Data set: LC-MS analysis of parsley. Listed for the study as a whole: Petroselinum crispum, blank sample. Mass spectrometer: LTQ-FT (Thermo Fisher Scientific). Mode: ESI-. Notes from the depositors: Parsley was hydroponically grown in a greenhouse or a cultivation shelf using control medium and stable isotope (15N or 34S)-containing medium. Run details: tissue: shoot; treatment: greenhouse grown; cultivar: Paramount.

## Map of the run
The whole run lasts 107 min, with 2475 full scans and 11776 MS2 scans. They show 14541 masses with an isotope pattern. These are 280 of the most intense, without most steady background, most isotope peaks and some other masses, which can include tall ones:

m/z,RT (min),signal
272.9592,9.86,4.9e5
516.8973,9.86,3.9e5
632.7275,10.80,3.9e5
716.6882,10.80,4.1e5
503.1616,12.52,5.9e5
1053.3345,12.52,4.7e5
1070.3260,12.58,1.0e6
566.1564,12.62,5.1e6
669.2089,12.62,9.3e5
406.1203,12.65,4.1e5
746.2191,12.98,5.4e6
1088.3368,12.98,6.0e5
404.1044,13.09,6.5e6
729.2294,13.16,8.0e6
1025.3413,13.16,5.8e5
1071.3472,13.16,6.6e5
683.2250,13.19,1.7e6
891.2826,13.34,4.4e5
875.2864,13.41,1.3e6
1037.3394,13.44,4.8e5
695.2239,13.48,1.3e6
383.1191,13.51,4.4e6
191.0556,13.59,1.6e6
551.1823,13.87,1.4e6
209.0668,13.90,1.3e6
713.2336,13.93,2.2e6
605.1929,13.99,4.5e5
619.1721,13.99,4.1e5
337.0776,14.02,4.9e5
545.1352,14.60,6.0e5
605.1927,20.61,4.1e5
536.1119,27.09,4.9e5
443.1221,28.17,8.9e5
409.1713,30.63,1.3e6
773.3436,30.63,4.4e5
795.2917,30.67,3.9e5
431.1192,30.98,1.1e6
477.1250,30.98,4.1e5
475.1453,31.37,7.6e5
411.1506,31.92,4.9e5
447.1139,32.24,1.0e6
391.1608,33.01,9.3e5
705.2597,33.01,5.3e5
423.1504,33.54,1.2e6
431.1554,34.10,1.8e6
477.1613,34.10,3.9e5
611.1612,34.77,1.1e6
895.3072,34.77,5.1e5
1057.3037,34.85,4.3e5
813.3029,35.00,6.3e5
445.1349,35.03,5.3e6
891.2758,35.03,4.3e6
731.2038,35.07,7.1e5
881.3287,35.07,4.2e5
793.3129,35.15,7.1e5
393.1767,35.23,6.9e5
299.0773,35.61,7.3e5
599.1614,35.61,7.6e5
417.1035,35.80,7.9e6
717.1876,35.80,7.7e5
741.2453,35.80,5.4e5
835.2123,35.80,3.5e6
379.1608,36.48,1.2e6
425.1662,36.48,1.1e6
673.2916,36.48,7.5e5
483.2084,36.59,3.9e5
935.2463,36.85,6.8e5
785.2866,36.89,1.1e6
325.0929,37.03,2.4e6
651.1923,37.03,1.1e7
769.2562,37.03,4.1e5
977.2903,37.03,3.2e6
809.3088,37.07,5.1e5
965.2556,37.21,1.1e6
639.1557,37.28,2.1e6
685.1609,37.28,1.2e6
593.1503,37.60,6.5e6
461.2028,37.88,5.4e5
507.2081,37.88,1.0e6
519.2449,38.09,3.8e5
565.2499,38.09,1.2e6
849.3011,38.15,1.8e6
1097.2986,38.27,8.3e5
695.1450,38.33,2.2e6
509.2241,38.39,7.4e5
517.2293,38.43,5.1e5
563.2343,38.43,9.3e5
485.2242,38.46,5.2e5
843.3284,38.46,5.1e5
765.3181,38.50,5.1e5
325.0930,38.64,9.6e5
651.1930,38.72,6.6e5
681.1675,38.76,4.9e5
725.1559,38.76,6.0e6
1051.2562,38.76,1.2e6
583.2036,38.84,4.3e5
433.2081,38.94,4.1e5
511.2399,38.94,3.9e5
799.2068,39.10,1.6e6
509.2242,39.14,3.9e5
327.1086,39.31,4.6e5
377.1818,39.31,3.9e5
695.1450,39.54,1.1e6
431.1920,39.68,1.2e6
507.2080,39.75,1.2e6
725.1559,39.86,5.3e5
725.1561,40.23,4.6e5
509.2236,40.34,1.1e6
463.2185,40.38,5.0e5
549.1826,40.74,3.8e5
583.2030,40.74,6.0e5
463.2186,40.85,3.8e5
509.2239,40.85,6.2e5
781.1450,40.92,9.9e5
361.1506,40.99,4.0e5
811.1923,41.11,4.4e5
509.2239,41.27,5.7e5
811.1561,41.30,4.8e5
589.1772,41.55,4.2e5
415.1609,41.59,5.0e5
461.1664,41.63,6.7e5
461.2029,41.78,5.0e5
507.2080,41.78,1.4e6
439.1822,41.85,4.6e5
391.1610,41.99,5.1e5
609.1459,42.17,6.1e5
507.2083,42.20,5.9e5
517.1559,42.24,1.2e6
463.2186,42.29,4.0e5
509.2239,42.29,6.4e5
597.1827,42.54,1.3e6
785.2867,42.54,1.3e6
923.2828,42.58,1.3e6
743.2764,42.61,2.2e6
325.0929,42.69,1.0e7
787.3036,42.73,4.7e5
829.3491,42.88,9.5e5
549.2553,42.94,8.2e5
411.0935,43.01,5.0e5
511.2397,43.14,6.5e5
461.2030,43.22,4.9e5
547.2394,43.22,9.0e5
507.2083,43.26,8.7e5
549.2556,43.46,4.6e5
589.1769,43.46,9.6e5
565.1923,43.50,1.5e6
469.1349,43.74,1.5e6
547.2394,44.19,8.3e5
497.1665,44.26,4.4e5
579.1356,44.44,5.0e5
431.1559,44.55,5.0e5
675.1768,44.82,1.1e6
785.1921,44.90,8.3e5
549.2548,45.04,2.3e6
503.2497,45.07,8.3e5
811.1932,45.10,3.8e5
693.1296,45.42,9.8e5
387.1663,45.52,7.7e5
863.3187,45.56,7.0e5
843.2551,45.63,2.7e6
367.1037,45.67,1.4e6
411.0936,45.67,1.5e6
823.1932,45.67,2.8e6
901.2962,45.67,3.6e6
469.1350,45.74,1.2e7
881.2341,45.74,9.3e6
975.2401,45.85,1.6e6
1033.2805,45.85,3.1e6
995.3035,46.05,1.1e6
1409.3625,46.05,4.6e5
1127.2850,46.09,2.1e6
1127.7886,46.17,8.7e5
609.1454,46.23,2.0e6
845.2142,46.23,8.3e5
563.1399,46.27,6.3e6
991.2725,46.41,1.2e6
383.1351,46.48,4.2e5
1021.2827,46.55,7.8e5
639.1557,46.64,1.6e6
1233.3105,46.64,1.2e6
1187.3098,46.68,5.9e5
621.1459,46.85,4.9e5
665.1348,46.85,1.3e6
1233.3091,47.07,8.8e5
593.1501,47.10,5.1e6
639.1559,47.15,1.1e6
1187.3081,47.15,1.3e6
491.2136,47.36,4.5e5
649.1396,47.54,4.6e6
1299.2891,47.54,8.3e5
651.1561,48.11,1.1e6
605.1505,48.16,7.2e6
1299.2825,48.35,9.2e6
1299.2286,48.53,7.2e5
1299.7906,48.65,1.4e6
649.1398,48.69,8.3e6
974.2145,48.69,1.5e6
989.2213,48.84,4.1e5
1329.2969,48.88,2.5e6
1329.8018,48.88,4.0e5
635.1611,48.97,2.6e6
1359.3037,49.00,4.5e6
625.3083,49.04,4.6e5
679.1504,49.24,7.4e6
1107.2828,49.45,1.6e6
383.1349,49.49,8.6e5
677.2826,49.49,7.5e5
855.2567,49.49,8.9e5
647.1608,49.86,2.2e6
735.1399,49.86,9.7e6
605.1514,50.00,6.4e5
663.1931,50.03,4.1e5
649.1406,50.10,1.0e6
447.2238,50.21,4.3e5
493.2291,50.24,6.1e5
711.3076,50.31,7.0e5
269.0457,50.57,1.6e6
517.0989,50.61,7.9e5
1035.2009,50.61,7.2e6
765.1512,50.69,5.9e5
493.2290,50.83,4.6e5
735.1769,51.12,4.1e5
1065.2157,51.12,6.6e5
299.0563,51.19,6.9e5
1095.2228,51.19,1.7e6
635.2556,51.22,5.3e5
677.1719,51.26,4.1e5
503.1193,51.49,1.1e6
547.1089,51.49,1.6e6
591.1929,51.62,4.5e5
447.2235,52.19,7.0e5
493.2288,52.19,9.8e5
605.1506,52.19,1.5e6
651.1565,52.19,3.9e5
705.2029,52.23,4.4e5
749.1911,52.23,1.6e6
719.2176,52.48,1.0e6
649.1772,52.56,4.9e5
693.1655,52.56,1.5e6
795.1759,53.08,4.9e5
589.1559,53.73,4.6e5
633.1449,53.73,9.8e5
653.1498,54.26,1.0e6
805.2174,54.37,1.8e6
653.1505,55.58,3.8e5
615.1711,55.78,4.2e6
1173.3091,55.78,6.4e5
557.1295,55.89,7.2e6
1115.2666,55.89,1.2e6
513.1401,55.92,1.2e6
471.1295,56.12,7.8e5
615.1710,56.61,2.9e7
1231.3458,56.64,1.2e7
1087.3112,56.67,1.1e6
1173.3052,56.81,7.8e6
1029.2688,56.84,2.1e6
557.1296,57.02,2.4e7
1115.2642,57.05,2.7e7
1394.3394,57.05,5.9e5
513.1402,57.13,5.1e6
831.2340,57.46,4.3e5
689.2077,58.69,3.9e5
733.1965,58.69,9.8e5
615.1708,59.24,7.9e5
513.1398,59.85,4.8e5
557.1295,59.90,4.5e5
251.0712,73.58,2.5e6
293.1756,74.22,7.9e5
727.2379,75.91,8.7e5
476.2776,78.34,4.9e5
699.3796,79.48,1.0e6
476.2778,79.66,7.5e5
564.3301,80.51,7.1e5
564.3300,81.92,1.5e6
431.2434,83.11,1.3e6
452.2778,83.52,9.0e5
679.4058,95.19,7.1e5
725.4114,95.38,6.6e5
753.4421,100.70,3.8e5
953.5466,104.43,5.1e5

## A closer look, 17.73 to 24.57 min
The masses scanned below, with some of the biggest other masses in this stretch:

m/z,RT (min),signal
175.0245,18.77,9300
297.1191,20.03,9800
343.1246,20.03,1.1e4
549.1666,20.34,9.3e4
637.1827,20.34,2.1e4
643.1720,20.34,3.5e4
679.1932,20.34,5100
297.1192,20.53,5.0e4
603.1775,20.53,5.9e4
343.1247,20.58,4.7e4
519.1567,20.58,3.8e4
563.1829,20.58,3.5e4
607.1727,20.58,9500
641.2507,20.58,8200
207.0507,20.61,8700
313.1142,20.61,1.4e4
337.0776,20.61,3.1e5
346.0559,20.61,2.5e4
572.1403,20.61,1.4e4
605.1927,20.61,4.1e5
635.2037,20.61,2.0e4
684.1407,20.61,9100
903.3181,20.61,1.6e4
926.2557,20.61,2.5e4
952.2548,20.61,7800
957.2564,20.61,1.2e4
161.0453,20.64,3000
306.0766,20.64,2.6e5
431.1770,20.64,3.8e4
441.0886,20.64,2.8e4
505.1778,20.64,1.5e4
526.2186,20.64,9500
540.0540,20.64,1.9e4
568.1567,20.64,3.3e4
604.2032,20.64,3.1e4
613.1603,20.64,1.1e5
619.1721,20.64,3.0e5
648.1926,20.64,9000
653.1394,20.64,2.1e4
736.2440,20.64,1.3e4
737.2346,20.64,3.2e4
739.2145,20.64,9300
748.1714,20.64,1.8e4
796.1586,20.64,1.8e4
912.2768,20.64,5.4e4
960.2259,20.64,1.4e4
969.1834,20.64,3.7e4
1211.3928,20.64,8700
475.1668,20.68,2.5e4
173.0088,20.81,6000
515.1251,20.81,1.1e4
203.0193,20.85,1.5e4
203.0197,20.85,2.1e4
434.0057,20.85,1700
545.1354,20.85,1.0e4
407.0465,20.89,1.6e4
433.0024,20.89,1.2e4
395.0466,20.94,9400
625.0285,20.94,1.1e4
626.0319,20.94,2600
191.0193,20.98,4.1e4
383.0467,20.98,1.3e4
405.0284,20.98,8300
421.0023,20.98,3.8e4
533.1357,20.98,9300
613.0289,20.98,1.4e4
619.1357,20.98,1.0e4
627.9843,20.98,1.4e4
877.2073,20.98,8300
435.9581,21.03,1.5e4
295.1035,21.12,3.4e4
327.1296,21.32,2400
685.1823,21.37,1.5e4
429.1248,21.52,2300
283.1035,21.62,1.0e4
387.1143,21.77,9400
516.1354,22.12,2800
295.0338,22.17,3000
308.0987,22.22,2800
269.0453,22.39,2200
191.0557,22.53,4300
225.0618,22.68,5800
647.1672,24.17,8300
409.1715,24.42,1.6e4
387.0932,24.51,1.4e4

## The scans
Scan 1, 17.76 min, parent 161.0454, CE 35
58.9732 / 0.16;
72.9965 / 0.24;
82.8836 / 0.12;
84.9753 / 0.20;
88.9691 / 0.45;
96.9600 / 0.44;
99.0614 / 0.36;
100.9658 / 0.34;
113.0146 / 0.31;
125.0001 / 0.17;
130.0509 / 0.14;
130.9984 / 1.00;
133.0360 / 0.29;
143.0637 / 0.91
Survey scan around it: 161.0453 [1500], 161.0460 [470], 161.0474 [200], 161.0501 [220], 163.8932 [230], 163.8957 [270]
Best ion formula, uncertain: C6H9O5-. Much of the strong signal is not assigned to this ion.

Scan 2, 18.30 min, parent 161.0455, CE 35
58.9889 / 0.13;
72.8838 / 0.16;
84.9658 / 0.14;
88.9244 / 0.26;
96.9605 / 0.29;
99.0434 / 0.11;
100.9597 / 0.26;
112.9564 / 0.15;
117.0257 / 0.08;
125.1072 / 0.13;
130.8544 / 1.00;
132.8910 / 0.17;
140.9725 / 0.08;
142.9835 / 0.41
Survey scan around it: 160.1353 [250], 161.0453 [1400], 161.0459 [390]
Best ion formula, uncertain: C6H9O5-. Much of the strong signal is not assigned to this ion.

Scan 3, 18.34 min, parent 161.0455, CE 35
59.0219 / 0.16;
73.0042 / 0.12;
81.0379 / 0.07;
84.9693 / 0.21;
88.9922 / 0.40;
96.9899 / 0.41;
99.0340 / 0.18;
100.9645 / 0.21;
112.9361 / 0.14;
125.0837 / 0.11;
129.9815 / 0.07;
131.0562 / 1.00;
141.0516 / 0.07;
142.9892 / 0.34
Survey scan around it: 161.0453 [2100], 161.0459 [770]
Best ion formula, uncertain: C6H9O5-. Much of the strong signal is not assigned to this ion.

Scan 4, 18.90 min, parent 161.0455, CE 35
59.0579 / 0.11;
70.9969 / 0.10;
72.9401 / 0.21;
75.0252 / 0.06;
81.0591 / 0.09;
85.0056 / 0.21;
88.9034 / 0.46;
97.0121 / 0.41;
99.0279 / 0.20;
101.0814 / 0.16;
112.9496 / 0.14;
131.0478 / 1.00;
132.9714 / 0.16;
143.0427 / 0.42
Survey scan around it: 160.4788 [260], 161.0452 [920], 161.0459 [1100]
Best ion formula, uncertain: C6H9O5-. Much of the strong signal is not assigned to this ion. The spectrum may be mixed.

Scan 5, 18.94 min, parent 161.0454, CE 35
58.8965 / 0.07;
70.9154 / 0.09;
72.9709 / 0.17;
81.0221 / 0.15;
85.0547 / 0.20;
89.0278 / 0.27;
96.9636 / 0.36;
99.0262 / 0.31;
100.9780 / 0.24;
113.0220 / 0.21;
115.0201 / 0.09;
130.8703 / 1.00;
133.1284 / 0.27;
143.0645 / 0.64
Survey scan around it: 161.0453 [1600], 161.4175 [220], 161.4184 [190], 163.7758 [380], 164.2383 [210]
Best ion formula, uncertain: C6H9O5-. Another ion of the same compound would help confirm this. Much of the strong signal is not assigned to this ion.

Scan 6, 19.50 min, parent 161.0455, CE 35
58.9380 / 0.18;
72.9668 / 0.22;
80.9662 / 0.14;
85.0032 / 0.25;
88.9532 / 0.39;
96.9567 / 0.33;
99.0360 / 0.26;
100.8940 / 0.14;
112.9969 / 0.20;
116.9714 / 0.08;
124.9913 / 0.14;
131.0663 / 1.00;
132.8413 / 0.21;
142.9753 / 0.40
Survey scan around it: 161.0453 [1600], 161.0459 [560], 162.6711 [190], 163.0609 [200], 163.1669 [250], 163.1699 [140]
Best ion formula, uncertain: C6H9O5-. A better scan would help confirm this. Much of the strong signal is not assigned to this ion.

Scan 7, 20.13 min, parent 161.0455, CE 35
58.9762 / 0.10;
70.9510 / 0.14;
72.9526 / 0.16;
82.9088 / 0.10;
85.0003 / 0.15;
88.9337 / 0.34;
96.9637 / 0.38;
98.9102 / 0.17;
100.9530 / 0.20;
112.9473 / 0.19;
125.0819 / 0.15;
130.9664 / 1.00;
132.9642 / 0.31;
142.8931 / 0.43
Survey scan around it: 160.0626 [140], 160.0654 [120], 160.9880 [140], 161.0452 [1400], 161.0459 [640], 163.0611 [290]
Best ion formula, uncertain: C6H9O5-. Another ion of the same compound would help confirm this. Much of the strong signal is not assigned to this ion.

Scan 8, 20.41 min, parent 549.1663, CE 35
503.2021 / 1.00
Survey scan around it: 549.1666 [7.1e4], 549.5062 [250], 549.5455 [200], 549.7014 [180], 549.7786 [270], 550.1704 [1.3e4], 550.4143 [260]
Best ion formula, uncertain: C19H33O18-. A better scan would help confirm this. Much of the strong signal is not assigned to this ion.

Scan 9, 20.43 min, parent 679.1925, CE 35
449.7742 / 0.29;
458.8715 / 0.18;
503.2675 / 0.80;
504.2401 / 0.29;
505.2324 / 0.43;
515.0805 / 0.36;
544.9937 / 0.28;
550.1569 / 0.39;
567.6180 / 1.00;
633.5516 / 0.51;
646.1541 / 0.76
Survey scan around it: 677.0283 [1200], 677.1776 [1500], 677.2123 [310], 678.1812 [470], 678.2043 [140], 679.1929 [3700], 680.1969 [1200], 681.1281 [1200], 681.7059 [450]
Best ion formula, uncertain: C24H39O22-. A better scan would help confirm this. Much of the strong signal is not assigned to this ion.

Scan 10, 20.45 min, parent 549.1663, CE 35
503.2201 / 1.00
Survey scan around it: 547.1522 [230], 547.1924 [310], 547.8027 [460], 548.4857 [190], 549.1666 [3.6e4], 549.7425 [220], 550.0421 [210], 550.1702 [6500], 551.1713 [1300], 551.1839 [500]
Best ion formula, uncertain: C19H33O18-. A better scan would help confirm this. Much of the strong signal is not assigned to this ion.

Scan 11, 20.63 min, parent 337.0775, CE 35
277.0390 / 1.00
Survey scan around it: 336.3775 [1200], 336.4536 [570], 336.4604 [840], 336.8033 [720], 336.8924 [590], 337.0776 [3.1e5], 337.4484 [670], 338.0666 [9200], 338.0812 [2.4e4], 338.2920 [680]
Best ion formula, uncertain: C12H17O11-. A better scan would help confirm this. Much of the strong signal is not assigned to this ion.

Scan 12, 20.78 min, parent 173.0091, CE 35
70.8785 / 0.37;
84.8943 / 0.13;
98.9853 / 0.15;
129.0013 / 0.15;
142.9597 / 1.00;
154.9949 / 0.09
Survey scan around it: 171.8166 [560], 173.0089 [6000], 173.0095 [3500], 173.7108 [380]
Best ion formula, uncertain: C6H5O6-. Much of the strong signal is not assigned to this ion.

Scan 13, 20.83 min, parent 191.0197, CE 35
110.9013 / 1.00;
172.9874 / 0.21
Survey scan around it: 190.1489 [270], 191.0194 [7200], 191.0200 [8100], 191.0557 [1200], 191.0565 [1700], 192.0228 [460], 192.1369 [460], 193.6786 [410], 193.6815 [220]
Composition C6H7O7-; not identified further. A better scan would help confirm this. Much of the strong signal is not assigned to this ion. The spectrum may be mixed.

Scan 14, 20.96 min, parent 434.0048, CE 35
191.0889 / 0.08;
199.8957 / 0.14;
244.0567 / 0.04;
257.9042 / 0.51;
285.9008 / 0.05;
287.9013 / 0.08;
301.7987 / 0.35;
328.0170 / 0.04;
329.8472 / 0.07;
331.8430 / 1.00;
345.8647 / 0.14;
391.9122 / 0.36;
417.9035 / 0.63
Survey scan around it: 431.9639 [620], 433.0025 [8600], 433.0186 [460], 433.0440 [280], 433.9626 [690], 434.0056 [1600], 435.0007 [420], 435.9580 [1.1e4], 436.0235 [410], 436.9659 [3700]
Reads as inorganic or metal-containing ion. Confidence 0.65.

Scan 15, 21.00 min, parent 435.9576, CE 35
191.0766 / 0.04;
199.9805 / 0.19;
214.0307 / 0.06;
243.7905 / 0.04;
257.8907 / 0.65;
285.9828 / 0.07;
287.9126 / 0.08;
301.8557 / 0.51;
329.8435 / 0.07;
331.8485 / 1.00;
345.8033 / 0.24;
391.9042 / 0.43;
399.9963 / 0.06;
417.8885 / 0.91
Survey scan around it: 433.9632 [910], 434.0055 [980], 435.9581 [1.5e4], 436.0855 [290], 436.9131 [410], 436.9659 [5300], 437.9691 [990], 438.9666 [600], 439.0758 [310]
Reads as inorganic or metal-containing ion. Confidence 0.65.

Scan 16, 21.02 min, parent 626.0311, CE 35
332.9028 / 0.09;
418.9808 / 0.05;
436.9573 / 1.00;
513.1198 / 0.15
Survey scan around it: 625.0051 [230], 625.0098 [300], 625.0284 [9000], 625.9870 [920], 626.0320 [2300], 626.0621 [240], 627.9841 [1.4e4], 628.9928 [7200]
Reads as inorganic or metal-containing ion. Confidence 0.65.

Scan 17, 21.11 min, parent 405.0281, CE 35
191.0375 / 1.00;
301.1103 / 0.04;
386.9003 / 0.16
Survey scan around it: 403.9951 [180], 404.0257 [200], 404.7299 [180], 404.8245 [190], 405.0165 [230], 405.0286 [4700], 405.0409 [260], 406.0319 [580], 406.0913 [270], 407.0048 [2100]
Ranked ion formulas (unconfirmed): C18H13O9S- 0.11.

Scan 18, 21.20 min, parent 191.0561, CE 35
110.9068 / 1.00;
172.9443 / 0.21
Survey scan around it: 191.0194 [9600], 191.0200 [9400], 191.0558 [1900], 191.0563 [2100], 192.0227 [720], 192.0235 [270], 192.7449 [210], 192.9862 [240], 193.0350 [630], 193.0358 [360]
Best ion formula, uncertain: C7H11O6-. A better scan would help confirm this. Much of the strong signal is not assigned to this ion. The spectrum may be mixed.

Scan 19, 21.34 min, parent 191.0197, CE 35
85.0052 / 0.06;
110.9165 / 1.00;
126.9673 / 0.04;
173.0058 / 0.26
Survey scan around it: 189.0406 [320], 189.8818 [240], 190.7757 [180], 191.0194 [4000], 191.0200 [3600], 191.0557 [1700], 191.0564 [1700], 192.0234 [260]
Best ion formula, uncertain: C6H7O7-. Much of the strong signal is not assigned to this ion. The spectrum may be mixed.

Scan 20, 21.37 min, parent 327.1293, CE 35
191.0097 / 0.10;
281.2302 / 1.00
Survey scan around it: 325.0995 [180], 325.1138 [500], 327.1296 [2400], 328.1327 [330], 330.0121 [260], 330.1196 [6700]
Best ion formula, uncertain: C12H23O10-. A better scan would help confirm this. Much of the strong signal is not assigned to this ion.

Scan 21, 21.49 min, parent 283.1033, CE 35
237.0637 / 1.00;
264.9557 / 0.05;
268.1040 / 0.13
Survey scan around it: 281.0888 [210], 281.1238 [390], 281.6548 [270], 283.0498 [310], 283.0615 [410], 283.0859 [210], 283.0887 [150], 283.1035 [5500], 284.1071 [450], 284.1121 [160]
Ranked ion formulas (unconfirmed): C11H15N4O5- 0.08.

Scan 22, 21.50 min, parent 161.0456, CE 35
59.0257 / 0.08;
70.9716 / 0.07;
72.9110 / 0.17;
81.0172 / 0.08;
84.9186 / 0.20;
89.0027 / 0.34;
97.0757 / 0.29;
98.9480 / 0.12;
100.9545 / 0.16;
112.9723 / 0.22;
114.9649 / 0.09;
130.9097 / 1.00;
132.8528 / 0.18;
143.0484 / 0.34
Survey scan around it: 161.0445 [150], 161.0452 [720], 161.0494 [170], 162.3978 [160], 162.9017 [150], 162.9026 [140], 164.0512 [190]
Best ion formula, uncertain: C6H9O5-. A better scan would help confirm this. Much of the strong signal is not assigned to this ion.

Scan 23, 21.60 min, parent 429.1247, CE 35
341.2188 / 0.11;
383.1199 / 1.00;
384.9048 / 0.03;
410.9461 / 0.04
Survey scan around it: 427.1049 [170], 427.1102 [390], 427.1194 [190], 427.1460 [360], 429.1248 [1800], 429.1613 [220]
Best ion formula, uncertain: C15H25O14-. Confidence 0.65.
Peak assignments: 383.1199 C14H23O12- loss of CH2O2

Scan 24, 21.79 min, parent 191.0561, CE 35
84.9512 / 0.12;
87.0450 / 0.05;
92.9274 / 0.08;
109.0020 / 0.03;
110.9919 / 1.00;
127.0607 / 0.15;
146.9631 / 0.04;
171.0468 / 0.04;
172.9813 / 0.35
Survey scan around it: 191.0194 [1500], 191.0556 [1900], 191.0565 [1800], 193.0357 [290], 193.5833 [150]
Best ion formula, uncertain: C7H11O6-. A better scan would help confirm this. Much of the strong signal is not assigned to this ion. The spectrum may be mixed.

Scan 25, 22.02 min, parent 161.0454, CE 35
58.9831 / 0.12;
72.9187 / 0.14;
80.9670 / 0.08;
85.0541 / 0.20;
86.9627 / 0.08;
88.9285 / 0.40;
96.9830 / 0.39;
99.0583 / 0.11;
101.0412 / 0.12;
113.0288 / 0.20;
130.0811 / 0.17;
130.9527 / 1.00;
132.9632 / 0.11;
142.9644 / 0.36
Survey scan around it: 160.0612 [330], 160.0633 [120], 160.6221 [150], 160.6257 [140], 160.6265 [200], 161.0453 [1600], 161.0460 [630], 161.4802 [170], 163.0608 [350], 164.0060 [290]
Best ion formula, uncertain: C6H9O5-. Much of the strong signal is not assigned to this ion.

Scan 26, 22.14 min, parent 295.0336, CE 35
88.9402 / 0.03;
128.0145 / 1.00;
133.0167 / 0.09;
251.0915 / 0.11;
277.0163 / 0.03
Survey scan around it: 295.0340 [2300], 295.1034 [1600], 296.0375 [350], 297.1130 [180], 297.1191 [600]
Ranked ion formulas (unconfirmed): C8H12N2O8P- 0.21.

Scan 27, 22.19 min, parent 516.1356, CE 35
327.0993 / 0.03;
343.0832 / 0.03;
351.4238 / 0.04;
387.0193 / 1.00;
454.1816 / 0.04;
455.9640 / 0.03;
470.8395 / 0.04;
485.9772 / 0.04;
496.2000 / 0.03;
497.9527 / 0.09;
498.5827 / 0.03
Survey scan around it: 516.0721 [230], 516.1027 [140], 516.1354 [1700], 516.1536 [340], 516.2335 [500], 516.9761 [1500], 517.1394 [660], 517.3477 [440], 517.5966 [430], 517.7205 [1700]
Ranked ion formulas (unconfirmed): C21H26NO14- 0.70. The first would be C21H27NO14 as [M-H]-.

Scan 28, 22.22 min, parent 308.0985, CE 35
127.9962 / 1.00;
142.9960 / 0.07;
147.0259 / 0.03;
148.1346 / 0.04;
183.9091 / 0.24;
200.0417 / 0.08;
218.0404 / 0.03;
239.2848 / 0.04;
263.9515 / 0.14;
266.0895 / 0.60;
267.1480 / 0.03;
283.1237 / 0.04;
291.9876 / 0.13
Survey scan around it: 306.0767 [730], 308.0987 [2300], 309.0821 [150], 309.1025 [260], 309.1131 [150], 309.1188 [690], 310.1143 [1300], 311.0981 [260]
Best ion formula, uncertain: C11H18NO9-.

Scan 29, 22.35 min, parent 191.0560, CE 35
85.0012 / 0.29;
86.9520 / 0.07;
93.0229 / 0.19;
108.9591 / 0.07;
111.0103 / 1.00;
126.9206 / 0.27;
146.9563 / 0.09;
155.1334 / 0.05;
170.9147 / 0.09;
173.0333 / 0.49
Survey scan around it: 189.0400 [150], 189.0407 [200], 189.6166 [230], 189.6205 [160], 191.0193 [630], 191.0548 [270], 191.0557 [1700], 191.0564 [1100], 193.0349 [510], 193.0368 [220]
Best ion formula, uncertain: C7H11O6-. Much of the strong signal is not assigned to this ion. The spectrum may be mixed.

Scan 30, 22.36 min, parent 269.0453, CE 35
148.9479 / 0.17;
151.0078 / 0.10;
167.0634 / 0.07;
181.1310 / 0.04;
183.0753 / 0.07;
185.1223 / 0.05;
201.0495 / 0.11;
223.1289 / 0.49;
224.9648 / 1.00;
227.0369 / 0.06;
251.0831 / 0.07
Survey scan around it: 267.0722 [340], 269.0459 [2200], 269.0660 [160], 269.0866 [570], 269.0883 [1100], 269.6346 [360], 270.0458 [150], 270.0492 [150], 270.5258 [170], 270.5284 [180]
Best ion formula, uncertain: C15H9O5-. A better scan would help confirm this. Much of the strong signal is not assigned to this ion. The spectrum may be mixed.

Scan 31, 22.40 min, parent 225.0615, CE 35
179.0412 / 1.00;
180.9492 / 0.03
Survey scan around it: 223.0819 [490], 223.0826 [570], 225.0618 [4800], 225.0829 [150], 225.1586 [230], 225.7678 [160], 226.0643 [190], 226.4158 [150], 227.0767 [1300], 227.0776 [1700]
Best ion formula, uncertain: C7H13O8-. A better scan would help confirm this. Much of the strong signal is not assigned to this ion.

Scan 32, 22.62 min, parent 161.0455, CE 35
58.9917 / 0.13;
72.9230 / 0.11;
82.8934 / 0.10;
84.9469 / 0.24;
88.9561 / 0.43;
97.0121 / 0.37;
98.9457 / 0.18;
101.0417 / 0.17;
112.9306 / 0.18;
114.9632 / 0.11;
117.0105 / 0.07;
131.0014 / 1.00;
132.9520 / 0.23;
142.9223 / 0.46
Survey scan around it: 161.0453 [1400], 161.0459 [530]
Best ion formula, uncertain: C6H9O5-. A better scan would help confirm this. Much of the strong signal is not assigned to this ion.

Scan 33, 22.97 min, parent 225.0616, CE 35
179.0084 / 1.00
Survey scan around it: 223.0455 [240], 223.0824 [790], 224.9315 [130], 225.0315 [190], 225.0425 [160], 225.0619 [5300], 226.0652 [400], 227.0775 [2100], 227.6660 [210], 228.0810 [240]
Best ion formula, uncertain: C7H13O8-. A better scan would help confirm this. Much of the strong signal is not assigned to this ion.

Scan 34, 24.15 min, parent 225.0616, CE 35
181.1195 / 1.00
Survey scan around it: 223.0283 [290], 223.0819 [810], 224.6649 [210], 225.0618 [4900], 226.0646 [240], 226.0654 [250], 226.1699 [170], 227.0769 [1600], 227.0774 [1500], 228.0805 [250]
Best ion formula, uncertain: C7H13O8-. Another ion of the same compound would help confirm this. Much of the strong signal is not assigned to this ion.

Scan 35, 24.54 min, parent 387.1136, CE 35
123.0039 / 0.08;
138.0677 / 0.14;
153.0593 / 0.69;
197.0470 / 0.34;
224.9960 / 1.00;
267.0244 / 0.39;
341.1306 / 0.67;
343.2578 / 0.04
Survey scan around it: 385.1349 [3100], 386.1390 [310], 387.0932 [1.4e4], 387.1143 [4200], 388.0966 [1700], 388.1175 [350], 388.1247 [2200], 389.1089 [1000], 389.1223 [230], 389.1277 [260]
Best ion formula, uncertain: C13H23O13-. Another ion of the same compound would help confirm this. Much of the strong signal is not assigned to this ion. The spectrum may be mixed.

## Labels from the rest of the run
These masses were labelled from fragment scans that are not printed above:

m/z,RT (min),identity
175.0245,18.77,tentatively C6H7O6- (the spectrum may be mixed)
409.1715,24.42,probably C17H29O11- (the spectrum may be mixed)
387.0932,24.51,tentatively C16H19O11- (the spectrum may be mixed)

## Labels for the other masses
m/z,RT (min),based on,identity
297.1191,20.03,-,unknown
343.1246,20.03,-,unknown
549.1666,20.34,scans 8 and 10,tentatively C19H33O18- (the spectrum may be mixed)
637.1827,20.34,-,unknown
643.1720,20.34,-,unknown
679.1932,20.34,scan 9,tentatively C24H39O22- (the spectrum may be mixed)
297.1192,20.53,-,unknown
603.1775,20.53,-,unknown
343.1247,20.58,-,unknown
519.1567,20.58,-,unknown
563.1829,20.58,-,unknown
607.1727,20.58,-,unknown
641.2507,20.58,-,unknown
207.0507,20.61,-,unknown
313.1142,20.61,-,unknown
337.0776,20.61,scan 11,tentatively C12H17O11- (the spectrum may be mixed)
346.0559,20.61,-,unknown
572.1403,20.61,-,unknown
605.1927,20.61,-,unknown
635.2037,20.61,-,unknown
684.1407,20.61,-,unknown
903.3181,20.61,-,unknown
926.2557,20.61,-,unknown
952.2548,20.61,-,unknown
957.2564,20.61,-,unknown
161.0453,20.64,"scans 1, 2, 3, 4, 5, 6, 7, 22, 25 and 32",tentatively C6H9O5- (the spectrum may be mixed)
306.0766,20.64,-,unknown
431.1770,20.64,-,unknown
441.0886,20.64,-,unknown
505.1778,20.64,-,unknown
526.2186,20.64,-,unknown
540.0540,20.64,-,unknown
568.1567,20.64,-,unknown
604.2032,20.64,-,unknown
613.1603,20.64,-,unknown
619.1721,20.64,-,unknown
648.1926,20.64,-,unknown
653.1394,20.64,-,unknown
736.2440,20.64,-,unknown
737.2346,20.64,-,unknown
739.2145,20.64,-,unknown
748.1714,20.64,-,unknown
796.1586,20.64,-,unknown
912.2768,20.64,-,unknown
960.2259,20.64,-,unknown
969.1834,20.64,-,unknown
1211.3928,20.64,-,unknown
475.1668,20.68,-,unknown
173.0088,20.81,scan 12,tentatively C6H5O6- (the spectrum may be mixed)
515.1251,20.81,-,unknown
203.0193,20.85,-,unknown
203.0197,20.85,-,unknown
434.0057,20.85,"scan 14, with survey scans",probably an isotope peak of 433.0024
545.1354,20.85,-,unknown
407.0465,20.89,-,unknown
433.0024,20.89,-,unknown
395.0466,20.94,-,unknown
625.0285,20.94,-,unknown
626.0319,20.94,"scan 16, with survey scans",probably an isotope peak of 625.0285
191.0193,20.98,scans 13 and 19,probably C6H7O7- (the spectrum may be mixed)
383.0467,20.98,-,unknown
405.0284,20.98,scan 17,unknown
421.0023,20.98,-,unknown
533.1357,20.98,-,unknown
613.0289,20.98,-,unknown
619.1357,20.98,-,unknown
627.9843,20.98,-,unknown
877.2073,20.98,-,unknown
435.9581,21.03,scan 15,probably an inorganic or metal-containing ion
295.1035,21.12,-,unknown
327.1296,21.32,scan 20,tentatively C12H23O10- (the spectrum may be mixed)
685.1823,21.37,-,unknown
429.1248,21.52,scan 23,tentatively C15H25O14-
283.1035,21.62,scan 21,unknown
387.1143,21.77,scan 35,tentatively C13H23O13- (the spectrum may be mixed)
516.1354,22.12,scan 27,unknown
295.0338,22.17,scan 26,unknown
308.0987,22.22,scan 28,tentatively C11H18NO9-
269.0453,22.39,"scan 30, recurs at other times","tentatively C15H9O5- (the spectrum may be mixed) (perhaps background, or a peak's tail)"
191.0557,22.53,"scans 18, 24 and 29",tentatively C7H11O6- (the spectrum may be mixed)
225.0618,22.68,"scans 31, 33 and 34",tentatively C7H13O8- (the spectrum may be mixed)
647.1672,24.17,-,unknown